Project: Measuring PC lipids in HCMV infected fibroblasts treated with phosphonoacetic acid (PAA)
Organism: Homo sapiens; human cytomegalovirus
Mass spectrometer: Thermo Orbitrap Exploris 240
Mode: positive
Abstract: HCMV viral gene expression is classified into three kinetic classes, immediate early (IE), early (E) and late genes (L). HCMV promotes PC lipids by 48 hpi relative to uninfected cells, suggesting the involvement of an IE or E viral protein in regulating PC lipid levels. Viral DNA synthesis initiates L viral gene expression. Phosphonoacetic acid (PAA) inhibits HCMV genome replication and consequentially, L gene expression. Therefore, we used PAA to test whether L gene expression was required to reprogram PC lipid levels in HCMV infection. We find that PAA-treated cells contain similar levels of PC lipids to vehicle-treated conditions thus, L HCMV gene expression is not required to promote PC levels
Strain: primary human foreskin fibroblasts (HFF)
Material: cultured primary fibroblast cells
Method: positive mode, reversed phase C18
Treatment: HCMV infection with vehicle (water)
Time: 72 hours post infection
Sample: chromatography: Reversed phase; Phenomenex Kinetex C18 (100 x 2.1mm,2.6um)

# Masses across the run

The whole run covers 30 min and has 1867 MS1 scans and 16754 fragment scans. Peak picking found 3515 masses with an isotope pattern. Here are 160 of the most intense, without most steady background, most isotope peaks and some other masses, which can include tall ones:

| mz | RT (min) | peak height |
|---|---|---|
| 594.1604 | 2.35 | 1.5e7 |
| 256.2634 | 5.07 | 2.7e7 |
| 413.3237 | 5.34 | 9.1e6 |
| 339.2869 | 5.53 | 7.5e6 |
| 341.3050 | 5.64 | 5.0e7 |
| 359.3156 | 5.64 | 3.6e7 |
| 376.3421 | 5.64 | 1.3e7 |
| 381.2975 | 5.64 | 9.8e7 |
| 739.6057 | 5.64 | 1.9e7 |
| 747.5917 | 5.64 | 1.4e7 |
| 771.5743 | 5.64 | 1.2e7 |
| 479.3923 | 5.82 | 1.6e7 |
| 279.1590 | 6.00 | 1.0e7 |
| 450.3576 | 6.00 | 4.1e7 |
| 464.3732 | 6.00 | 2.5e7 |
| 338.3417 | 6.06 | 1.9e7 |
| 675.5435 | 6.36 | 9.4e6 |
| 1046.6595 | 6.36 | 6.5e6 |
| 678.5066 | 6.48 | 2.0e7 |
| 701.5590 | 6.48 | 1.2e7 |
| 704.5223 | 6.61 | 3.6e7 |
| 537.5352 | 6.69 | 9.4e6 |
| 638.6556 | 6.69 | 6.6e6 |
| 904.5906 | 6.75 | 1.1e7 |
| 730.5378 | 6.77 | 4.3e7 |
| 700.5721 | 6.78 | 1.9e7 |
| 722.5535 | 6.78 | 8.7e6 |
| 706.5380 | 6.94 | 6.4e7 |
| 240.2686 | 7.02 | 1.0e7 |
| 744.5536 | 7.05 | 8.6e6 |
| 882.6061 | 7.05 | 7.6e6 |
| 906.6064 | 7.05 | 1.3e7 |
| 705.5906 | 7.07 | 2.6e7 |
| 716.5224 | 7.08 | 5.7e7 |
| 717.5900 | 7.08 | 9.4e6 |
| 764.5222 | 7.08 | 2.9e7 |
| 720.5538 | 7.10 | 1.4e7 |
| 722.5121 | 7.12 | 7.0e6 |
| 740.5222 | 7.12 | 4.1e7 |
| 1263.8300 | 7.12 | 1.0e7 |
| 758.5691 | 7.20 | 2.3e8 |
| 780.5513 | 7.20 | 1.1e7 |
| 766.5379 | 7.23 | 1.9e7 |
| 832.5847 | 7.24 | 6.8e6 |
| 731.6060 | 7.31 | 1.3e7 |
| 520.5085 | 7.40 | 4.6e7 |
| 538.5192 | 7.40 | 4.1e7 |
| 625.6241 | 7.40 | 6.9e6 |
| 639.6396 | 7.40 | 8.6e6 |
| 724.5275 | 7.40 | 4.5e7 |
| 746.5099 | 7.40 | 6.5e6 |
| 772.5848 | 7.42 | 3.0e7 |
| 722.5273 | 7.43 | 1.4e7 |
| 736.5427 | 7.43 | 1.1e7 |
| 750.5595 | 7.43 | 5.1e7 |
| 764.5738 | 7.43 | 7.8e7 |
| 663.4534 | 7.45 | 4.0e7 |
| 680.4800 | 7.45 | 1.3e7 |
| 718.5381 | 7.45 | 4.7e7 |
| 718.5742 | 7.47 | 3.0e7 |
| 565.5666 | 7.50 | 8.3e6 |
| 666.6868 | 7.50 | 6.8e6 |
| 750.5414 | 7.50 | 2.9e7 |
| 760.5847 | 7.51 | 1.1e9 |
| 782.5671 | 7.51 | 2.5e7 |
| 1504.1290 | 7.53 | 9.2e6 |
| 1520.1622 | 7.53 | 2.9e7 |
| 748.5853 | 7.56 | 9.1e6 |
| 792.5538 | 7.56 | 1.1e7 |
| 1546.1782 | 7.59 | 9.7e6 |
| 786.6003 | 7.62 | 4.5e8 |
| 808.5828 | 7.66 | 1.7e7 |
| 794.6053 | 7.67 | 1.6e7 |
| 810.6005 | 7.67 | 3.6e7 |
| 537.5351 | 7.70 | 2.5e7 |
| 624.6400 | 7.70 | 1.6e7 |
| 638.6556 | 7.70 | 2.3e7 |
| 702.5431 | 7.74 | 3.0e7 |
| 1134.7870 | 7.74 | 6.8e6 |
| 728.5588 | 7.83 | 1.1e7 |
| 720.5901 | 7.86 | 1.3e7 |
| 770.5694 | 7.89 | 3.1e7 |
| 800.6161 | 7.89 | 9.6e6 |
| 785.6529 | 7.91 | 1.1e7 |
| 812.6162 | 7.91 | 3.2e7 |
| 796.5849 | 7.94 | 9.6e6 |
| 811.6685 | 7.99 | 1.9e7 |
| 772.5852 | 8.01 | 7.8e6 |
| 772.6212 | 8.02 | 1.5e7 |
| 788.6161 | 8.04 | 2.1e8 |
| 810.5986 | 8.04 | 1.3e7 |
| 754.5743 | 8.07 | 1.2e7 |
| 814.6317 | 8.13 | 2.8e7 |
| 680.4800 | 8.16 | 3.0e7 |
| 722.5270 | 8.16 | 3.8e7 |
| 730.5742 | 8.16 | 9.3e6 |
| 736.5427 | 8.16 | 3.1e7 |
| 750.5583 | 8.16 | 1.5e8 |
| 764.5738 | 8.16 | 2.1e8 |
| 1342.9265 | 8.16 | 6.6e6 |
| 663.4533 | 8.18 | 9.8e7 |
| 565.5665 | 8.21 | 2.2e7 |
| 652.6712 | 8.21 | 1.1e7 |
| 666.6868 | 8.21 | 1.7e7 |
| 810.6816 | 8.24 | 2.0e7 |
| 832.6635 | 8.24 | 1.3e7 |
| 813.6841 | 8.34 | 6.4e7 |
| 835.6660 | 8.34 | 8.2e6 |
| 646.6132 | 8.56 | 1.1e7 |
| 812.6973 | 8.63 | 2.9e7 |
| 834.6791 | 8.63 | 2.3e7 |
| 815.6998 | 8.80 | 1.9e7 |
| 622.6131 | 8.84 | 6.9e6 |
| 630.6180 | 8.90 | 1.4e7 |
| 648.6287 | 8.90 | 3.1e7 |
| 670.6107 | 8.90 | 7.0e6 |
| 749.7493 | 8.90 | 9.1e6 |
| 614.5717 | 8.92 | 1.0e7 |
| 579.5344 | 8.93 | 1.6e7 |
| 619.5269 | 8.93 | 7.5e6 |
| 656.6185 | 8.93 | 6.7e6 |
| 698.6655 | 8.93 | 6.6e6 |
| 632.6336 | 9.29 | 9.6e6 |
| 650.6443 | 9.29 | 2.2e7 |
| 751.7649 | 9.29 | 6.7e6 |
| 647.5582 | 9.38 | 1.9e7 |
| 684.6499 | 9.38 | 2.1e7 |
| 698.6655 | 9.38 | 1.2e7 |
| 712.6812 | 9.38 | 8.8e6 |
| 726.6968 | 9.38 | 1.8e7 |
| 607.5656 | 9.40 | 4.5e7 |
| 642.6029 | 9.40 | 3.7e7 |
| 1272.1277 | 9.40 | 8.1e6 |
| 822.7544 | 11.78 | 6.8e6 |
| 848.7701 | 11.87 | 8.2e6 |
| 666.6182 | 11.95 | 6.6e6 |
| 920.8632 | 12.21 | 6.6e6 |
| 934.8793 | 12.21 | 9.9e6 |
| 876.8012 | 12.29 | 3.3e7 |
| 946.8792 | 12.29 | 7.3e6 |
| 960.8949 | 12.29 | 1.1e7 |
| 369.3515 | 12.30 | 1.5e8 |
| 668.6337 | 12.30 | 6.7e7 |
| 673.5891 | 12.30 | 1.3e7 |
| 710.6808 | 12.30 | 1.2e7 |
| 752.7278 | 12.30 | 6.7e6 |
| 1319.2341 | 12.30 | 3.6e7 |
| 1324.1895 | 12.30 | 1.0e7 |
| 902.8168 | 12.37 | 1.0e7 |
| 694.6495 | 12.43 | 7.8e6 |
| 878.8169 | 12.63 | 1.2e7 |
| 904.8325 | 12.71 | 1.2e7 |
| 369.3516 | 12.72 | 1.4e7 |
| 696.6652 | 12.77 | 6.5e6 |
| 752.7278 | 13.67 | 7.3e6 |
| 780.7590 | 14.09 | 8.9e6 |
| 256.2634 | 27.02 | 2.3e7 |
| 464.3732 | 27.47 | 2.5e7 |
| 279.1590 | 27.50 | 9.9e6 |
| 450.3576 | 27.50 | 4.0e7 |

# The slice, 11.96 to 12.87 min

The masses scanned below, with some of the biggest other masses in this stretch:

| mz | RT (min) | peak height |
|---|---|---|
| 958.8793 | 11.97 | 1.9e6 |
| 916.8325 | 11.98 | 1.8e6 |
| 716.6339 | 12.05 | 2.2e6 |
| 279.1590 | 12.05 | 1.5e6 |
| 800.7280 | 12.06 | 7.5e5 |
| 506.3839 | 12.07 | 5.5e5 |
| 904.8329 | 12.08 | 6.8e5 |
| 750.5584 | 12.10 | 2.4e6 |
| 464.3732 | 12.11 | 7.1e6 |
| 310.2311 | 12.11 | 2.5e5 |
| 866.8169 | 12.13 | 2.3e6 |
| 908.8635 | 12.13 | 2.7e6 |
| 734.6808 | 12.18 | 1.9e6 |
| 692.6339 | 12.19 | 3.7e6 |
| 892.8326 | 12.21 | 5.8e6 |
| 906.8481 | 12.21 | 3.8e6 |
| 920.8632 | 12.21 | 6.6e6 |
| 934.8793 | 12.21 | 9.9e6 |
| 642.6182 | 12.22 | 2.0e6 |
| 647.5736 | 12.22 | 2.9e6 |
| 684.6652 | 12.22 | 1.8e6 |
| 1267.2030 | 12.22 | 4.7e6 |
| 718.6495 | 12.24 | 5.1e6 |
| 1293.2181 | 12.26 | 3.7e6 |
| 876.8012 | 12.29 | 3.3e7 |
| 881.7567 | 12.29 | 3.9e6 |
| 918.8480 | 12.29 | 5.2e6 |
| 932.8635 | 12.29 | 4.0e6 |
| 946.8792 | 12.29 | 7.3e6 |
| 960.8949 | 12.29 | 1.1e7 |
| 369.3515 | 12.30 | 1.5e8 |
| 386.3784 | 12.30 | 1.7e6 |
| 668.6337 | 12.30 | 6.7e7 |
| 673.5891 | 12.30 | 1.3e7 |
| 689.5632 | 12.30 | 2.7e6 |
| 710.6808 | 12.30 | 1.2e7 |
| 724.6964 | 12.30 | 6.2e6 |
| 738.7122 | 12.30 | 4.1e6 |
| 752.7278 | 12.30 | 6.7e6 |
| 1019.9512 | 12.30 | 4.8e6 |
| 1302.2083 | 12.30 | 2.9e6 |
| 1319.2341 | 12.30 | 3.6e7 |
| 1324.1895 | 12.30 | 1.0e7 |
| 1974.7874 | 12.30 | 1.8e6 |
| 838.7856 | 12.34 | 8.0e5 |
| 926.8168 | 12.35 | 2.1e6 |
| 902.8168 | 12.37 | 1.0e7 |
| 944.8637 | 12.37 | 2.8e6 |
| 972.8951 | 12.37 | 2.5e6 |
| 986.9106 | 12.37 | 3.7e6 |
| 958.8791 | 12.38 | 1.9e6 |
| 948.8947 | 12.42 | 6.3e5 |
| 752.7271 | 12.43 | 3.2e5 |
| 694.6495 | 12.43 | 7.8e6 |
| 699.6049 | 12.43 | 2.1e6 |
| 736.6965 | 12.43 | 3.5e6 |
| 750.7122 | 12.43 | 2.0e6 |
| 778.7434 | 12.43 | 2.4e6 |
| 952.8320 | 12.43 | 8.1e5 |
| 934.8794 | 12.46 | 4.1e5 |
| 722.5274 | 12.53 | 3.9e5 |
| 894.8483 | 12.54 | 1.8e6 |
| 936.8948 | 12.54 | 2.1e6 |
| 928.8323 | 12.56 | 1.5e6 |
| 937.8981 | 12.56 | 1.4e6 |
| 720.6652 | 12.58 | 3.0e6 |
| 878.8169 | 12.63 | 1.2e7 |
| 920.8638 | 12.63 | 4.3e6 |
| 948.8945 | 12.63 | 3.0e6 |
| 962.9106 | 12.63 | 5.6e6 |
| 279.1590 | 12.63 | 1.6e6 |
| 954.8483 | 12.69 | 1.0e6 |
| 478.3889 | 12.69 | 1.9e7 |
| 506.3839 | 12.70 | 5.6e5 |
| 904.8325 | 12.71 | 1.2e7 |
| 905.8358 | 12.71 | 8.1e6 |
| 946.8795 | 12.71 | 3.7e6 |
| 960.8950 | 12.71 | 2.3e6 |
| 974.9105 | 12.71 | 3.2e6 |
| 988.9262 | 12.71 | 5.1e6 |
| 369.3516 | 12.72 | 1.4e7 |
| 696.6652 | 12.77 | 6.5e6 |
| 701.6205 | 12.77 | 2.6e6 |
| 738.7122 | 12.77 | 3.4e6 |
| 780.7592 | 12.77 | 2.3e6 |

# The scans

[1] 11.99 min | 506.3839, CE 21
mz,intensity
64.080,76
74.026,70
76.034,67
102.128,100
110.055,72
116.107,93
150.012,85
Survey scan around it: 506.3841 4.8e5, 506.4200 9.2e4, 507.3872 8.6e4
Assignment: Tentative composition C30H52NO5+. This scan alone may not settle the call. Some main peaks are unassigned, so the spectrum may be mixed.

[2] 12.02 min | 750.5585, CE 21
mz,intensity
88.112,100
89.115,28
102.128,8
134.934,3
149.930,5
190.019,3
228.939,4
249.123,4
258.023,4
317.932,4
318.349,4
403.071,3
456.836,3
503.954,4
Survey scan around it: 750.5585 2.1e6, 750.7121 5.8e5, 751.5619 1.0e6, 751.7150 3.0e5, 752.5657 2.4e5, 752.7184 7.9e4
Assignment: Unassigned.

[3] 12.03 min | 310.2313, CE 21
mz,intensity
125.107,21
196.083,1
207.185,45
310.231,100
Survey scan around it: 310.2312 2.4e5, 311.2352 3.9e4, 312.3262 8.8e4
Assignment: [M+H]+ of C17H31N3S; best candidate, uncertain: N,N'-dicyclohexylthiomorpholine-4-carboximidamide, C1CCC(N=C(NC2CCCCC2)N2CCSCC2)CC1. This scan alone may not settle the call. Confidence 0.52.
Fragment ions:
- 125.107 C7H13N2+ (C10H19NS lost)
- 207.185 C13H23N2+ (C4H9NS lost)
- 310.231 C17H32N3S+ (precursor)
Structure candidates for C17H31N3S [M+H]+, most likely first:
- 52% N,N'-dicyclohexylthiomorpholine-4-carboximidamide, C1CCC(N=C(NC2CCCCC2)N2CCSCC2)CC1
- 48% not listed

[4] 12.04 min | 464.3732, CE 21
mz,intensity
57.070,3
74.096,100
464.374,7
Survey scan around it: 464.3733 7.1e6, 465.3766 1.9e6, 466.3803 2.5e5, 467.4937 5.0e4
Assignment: Tentative composition C28H50NO4+. Confidence 0.78.
Fragment ions:
- 74.096 C4H12N+
- 464.374 C28H50NO4+ (precursor)

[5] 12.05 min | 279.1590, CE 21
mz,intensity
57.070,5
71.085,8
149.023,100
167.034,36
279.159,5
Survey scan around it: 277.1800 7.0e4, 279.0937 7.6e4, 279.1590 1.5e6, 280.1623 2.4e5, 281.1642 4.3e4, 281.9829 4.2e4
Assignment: [M+H]+ of C16H22O4; best candidate, uncertain: MEHP, CCCCC(CC)COC(=O)c1ccccc1C(=O)O. Confidence 0.67. Class: Benzene and substituted derivatives.
Fragment ions:
- 57.070 C4H9+
- 71.085 C5H11+
- 149.023 C8H5O3+ (C8H18O lost)
- 167.034 C8H7O4+ (C8H16 lost)
- 279.159 C16H23O4+ (precursor)
Structure candidates for C16H22O4 [M+H]+, most likely first:
- 67% MEHP, CCCCC(CC)COC(=O)c1ccccc1C(=O)O
- 4% Octyl hydrogen phthalate, CCCCCCCCOC(=O)c1ccccc1C(=O)O
- 29% not listed

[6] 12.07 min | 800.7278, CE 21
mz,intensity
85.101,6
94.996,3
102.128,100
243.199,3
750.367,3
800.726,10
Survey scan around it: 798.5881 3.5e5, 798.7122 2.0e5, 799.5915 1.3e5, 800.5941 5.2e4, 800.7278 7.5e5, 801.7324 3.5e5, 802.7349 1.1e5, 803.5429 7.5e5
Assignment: Unassigned.

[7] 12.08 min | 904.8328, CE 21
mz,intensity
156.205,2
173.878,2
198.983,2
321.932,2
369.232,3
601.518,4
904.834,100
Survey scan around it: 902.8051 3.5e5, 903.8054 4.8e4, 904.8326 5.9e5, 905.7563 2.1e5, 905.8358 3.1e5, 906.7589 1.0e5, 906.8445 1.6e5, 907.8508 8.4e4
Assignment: Tentative composition C57H110NO6+. This scan alone may not settle the call.

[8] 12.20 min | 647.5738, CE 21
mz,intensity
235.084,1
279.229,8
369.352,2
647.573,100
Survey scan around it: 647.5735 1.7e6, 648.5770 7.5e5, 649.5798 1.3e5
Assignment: [M+Na]+ of C43H76O2; a weak lead is Cholesteryl palmitate, CCCCCCCCCCCCCCCC(=O)OC1CCC2(C)C(=CCC3C2CCC2(C)C(C(C)CCCC(C)C)CCC32)C1 or something close to it. Confidence 0.52.
Fragment ions:
- 279.229 C16H32NaO2+
- 369.352 C27H45+
- 647.573 C43H76NaO2+ (precursor)
Structure candidates for C43H76O2 [M+Na]+, most likely first:
- 38% Cholesteryl palmitate, CCCCCCCCCCCCCCCC(=O)OC1CCC2(C)C(=CCC3C2CCC2(C)C(C(C)CCCC(C)C)CCC32)C1
- 5% CCCCCCC=CCCCCCCCC(=O)OC1CCC2(C)C(CCC3C2CCC2(C)C(C(C)CCCC(C)C)CCC32)C1
- 57% not listed

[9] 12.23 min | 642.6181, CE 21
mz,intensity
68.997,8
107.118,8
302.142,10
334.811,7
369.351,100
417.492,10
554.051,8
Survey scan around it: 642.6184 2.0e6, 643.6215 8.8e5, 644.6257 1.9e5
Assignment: Elutes with scan 8, and the two masses fit one molecule, C43H76O2, as [M+Na]+ there and [M+NH4]+ here. Level 3: CE 16:0 | C43H76O2 | [M+NH4]+. The spectrum gives chain length, not branching or attachment site.
Fragment ions:
- 68.997 C3HO2+
- 369.351 C27H45+

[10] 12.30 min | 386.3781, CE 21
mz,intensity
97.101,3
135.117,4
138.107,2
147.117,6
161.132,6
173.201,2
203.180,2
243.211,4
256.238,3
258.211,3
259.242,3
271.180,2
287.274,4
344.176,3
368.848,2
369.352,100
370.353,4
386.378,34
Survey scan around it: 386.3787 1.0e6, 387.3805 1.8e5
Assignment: Composition C27H48N+; not identified further. Confidence 1.00. Class: Steroids and steroid derivatives.
Fragment ions:
- 135.117 C10H15+
- 147.117 C11H15+
- 161.132 C12H17+
- 243.211 C18H27+ (C9H21N lost)
- 369.352 C27H45+ (NH3 lost)
- 386.378 C27H48N+ (precursor)

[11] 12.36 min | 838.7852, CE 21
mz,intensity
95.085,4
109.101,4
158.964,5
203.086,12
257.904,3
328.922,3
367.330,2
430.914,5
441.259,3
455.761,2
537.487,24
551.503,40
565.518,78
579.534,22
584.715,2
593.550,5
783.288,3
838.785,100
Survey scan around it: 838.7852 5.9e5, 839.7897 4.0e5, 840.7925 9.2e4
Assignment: triacylglycerol; TG 49:0; C52H100O6; [M+NH4]+. Sum composition; the individual chains are not resolved.
Fragment ions:
- 95.085 C7H11+
- 109.101 C8H13+
- 537.487 C34H65O4+
- 551.503 C35H67O4+
- 565.518 C36H69O4+
- 579.534 C37H71O4+
- 593.550 C38H73O4+
- 838.785 C52H104NO6+ (precursor)

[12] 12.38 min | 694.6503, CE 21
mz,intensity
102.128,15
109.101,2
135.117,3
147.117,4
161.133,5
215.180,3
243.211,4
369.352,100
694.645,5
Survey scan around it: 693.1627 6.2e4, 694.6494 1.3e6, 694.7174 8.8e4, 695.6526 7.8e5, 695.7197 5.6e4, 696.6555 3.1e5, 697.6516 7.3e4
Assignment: Composition C47H84NO2+; not identified further. Confidence 1.00. Class: Steroids and steroid derivatives.
Fragment ions:
- 161.133 C12H17+
- 369.352 C27H45+
- 694.645 C47H84NO2+ (precursor)

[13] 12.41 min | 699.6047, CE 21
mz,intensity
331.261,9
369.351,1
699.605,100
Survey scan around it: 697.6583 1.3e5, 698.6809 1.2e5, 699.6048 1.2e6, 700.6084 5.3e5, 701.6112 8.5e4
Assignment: [M+Na]+ of CE 20:2, C47H80O2. Confidence 0.90.
Fragment ions:
- 331.261 C20H36NaO2+
- 369.351 C27H45+
- 699.605 C47H80NaO2+ (precursor)

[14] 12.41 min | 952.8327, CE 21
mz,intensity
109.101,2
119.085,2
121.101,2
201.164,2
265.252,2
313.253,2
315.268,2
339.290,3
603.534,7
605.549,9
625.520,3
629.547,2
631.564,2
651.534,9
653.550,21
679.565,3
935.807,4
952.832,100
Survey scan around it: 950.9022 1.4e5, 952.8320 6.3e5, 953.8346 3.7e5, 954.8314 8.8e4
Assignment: Level 3: TG 58:6 | C61H106O6 | [M+NH4]+. Sum composition; the individual chains are not resolved.
Fragment ions:
- 109.101 C8H13+
- 119.085 C9H11+
- 121.101 C9H13+
- 201.164 C15H21+
- 265.252 C18H33O+
- 313.253 C22H33O+
- 315.268 C22H35O+
- 339.290 C21H39O3+
- 603.534 C39H71O4+
- 605.549 C39H73O4+
- 625.520 C41H69O4+
- 651.534 C43H71O4+
- 653.550 C43H73O4+
- 679.565 C45H75O4+
- 935.807 C61H107O6+ (NH3 lost)
- 952.832 C61H110NO6+ (precursor)

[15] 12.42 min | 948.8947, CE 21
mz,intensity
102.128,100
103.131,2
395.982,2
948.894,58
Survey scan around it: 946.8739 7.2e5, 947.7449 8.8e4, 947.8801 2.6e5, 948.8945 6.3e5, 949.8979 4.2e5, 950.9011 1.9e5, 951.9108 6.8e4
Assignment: Tentative composition C60H118NO6+. This scan alone may not settle the call. Confidence 0.71.

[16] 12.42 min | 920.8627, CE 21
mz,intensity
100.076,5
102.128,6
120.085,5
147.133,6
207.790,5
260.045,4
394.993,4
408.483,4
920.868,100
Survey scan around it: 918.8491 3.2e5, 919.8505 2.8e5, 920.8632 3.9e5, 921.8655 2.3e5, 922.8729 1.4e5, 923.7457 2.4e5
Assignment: Tentative composition C58H114NO6+. This scan alone may not settle the call.

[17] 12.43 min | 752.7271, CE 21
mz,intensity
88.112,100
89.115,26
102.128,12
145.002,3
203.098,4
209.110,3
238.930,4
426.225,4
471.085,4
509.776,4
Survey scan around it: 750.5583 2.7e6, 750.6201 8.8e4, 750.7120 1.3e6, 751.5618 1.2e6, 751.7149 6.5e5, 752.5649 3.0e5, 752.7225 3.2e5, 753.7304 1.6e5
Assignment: Tentative composition C51H94NO2+. This scan alone may not settle the call. Confidence 0.72.

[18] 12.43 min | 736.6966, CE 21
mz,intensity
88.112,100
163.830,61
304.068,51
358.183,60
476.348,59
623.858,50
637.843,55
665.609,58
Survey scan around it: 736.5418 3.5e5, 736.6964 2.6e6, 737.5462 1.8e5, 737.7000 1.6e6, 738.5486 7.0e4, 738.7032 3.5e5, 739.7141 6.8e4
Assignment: Tentative composition C50H90NO2+. Some main peaks are unassigned, so the spectrum may be mixed.

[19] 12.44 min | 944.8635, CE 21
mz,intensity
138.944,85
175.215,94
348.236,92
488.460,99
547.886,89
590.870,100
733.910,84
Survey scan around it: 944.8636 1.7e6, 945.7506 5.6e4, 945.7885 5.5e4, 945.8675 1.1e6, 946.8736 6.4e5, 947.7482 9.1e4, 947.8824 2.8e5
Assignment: Tentative composition C60H114NO6+. This scan alone may not settle the call. Some main peaks are unassigned, so the spectrum may be mixed.

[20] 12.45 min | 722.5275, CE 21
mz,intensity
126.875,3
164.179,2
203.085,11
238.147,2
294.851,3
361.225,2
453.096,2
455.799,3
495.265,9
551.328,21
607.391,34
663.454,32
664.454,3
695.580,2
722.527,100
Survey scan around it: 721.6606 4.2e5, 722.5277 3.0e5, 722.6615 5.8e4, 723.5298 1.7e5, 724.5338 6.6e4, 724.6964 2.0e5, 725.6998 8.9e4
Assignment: Mass differences fit C3H9N to 663.454. Candidate ion formulas, none certain: C45H73NO4P+ 0.21.

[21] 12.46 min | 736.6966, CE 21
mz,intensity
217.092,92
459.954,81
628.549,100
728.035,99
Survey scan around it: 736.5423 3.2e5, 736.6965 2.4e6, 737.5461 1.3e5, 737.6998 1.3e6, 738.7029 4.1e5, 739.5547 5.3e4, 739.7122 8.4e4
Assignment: Tentative composition C50H90NO2+. This scan alone may not settle the call. Some main peaks are unassigned, so the spectrum may be mixed.

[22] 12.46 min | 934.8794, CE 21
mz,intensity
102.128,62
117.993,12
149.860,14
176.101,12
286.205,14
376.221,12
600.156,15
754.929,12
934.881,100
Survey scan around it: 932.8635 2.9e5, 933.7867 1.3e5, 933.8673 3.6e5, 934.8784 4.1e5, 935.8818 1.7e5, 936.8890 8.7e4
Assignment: Tentative composition C59H116NO6+.

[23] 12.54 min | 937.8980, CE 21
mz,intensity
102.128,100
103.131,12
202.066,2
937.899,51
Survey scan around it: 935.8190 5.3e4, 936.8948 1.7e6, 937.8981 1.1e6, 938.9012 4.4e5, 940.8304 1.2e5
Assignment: Tentative composition C59H118NO6+. The selected precursor is its M+1 isotope peak. Confidence 0.70.

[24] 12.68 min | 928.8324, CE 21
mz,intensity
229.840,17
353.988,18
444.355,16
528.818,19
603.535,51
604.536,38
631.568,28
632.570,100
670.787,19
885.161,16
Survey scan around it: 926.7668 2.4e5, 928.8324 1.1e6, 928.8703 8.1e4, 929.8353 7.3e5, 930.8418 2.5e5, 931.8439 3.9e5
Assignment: Composition C59H110NO6+; not identified further.

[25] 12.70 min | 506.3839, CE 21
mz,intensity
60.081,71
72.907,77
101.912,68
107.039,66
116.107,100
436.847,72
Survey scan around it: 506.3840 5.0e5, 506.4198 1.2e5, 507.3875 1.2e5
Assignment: Tentative composition C30H52NO5+. Some main peaks are unassigned, so the spectrum may be mixed.

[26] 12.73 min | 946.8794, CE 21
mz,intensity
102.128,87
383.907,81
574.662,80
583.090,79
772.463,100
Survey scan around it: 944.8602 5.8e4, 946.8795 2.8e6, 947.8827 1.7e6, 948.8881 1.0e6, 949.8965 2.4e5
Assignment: Tentative composition C60H116NO6+. Some main peaks are unassigned, so the spectrum may be mixed.

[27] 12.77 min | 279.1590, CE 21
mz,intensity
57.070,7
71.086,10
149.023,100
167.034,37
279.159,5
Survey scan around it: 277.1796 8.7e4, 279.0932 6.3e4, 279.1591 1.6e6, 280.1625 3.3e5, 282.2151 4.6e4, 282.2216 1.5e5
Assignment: [M+H]+ of C16H22O4; best candidate, uncertain: MEHP, CCCCC(CC)COC(=O)c1ccccc1C(=O)O. Confidence 0.67. Class: Benzene and substituted derivatives.
Fragment ions:
- 57.070 C4H9+
- 71.086 C5H11+
- 149.023 C8H5O3+ (C8H18O lost)
- 167.034 C8H7O4+ (C8H16 lost)
- 279.159 C16H23O4+ (precursor)
Structure candidates for C16H22O4 [M+H]+, most likely first:
- 67% MEHP, CCCCC(CC)COC(=O)c1ccccc1C(=O)O
- 4% Octyl hydrogen phthalate, CCCCCCCCOC(=O)c1ccccc1C(=O)O
- 29% not listed

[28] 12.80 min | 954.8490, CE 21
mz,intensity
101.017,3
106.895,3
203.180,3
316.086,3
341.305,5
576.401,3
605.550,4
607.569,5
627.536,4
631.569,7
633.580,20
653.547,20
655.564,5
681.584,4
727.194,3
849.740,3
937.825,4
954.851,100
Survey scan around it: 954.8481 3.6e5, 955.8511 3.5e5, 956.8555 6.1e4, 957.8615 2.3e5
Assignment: Composition C61H112NO6+; not identified further.

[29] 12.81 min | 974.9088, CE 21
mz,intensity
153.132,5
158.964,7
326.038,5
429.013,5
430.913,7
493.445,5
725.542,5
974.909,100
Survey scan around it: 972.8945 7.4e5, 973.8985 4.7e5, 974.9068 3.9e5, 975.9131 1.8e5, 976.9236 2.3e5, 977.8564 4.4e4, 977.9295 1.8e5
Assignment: Tentative composition C62H120NO6+. This scan alone may not settle the call.

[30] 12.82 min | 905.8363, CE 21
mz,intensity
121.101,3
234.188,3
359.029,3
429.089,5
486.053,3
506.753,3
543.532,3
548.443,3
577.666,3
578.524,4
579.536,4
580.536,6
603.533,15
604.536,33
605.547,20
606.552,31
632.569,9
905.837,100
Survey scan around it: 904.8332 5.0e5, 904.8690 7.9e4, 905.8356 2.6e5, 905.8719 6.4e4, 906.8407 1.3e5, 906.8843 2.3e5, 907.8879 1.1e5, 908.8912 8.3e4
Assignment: Composition C57H110NO6+; not identified further. The selected precursor is its M+1 isotope peak.

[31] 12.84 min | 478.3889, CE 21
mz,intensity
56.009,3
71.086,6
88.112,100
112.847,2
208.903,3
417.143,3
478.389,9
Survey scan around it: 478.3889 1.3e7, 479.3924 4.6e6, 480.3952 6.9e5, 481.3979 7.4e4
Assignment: Tentative composition C29H52NO4+. Confidence 0.74. Class: Steroids and steroid derivatives.
Fragment ions:
- 71.086 C5H11+
- 88.112 C5H14N+
- 478.389 C29H52NO4+ (precursor)

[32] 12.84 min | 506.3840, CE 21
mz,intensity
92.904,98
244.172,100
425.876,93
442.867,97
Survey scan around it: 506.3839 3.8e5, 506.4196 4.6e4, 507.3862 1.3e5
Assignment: Tentative composition C30H52NO5+. Some main peaks are unassigned, so the spectrum may be mixed.

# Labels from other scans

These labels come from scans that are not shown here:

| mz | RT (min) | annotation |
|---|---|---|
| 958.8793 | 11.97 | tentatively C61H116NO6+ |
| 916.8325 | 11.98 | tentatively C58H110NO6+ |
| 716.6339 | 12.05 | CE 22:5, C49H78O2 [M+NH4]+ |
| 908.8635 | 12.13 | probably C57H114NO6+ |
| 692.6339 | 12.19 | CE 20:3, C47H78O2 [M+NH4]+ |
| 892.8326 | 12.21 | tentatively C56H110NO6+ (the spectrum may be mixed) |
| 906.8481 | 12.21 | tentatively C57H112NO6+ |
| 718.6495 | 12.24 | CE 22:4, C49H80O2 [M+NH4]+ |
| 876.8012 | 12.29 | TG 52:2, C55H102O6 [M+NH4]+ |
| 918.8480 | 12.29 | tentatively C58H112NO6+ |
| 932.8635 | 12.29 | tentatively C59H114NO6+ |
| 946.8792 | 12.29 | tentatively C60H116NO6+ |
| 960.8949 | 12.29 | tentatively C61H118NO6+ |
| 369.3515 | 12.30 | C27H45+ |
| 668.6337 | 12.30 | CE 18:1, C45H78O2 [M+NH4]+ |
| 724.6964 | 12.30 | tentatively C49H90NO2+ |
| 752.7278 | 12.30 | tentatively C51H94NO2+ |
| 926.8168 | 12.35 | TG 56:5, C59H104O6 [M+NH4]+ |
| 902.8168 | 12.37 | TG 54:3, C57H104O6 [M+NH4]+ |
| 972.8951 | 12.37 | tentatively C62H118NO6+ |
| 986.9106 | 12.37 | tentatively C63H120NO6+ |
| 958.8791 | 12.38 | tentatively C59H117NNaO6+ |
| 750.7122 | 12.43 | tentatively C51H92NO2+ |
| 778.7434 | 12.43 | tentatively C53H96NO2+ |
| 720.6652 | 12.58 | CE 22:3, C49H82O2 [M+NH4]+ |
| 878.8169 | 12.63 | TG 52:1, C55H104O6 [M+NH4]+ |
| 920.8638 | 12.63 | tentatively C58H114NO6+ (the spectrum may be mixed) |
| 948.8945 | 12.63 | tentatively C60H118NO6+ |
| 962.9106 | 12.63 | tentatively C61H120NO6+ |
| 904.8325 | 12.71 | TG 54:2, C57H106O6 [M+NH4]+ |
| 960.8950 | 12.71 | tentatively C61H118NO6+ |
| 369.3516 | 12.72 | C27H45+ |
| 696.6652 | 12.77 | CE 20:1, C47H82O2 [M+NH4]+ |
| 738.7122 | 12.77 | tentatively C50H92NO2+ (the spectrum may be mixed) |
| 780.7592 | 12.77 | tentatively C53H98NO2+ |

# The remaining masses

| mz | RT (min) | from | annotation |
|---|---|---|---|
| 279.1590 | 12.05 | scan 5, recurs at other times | tentatively MEHP, C16H22O4 [M+H]+, usually a lab contaminant (perhaps background, or a peak's tail) |
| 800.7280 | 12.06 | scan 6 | no label |
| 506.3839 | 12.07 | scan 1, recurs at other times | tentatively C30H52NO5+ (the spectrum may be mixed) (perhaps background, or a peak's tail) |
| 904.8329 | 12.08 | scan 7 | tentatively C57H110NO6+ |
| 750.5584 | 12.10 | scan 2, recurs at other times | no label (perhaps background, or a peak's tail) |
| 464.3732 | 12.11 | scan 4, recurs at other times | tentatively C28H50NO4+ (perhaps background, or a peak's tail) |
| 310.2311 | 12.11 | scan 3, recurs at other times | tentatively N,N'-dicyclohexylthiomorpholine-4-carboximidamide, C17H31N3S [M+H]+ (perhaps background, or a peak's tail) |
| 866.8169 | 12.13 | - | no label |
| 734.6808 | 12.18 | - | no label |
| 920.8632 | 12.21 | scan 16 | tentatively C58H114NO6+ |
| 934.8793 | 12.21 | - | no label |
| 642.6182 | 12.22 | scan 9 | CE 16:0, C43H76O2 [M+NH4]+ |
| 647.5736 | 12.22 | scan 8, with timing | tentatively Cholesteryl palmitate or an isomer, C43H76O2 [M+Na]+, though it may just be [M+Na]+ of the molecule that gives 642.6182 (CE 16:0) |
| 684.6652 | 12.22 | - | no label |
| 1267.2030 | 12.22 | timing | probably [2M+NH4]+ of the molecule that gives 642.6182 (CE 16:0) |
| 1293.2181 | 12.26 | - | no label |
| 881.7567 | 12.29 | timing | probably [M+Na]+ of the molecule that gives 876.8012 (TG 52:2) |
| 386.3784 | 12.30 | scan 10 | C27H48N+ |
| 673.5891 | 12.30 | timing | probably [M+Na]+ of the molecule that gives 668.6337 (CE 18:1) |
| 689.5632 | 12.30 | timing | probably [M+K]+ of the molecule that gives 668.6337 (CE 18:1) |
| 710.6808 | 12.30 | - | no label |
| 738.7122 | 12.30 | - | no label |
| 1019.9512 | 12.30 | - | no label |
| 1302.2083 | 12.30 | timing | probably [2M+H]+ of the molecule that gives 668.6337 (CE 18:1) |
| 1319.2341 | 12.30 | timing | probably [2M+NH4]+ of the molecule that gives 668.6337 (CE 18:1) |
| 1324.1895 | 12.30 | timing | probably [2M+Na]+ of the molecule that gives 668.6337 (CE 18:1) |
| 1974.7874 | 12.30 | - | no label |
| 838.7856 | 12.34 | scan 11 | TG 49:0, C52H100O6 [M+NH4]+ |
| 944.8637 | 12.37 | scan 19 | tentatively C60H114NO6+ (the spectrum may be mixed) |
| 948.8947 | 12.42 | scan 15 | tentatively C60H118NO6+ |
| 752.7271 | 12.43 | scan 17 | tentatively C51H94NO2+ |
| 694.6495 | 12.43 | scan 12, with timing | probably [M+NH4]+ of the molecule that gives 699.6049 (CE 20:2) |
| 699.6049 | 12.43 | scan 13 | CE 20:2, C47H80O2 [M+Na]+ |
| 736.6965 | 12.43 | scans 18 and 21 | tentatively C50H90NO2+ (the spectrum may be mixed) |
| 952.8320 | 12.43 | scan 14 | TG 58:6, C61H106O6 [M+NH4]+ |
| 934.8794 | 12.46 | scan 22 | tentatively C59H116NO6+ |
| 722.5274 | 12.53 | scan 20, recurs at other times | no label (perhaps background, or a peak's tail) |
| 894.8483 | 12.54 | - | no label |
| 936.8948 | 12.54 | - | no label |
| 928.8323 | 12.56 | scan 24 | probably C59H110NO6+ |
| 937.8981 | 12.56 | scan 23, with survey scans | probably an isotope peak of 936.8948 |
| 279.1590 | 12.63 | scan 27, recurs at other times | tentatively MEHP, C16H22O4 [M+H]+, usually a lab contaminant (perhaps background, or a peak's tail) |
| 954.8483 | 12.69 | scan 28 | probably C61H112NO6+ |
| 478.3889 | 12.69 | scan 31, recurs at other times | tentatively C29H52NO4+ (perhaps background, or a peak's tail) |
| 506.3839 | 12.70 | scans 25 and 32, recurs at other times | tentatively C30H52NO5+ (the spectrum may be mixed) (perhaps background, or a peak's tail) |
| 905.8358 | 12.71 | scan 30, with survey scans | probably an isotope peak of 904.8325 |
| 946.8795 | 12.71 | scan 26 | tentatively C60H116NO6+ (the spectrum may be mixed) |
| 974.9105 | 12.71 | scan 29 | tentatively C62H120NO6+ |
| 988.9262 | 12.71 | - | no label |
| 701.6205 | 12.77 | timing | probably [M+Na]+ of the molecule that gives 696.6652 (CE 20:1) |

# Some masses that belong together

- At 12.22 min, 2 masses probably come from one molecule, CE 16:0 (C43H76O2): 642.6182 [M+NH4]+ and 1267.2030 [2M+NH4]+.
- At 12.29 min, 2 masses probably come from one molecule, TG 52:2 (C55H102O6): 876.8012 [M+NH4]+ and 881.7567 [M+Na]+.
- At 12.30 min, 6 masses probably come from one molecule, CE 18:1 (C45H78O2): 668.6337 [M+NH4]+, 673.5891 [M+Na]+, 689.5632 [M+K]+, 1302.2083 [2M+H]+, 1324.1895 [2M+Na]+ and 1319.2341 [2M+NH4]+.
- At 12.43 min, 2 masses probably come from one molecule, CE 20:2 (C47H80O2): 699.6049 [M+Na]+ and 694.6495 [M+NH4]+.
- At 12.77 min, 2 masses probably come from one molecule, CE 20:1 (C47H82O2): 696.6652 [M+NH4]+ and 701.6205 [M+Na]+.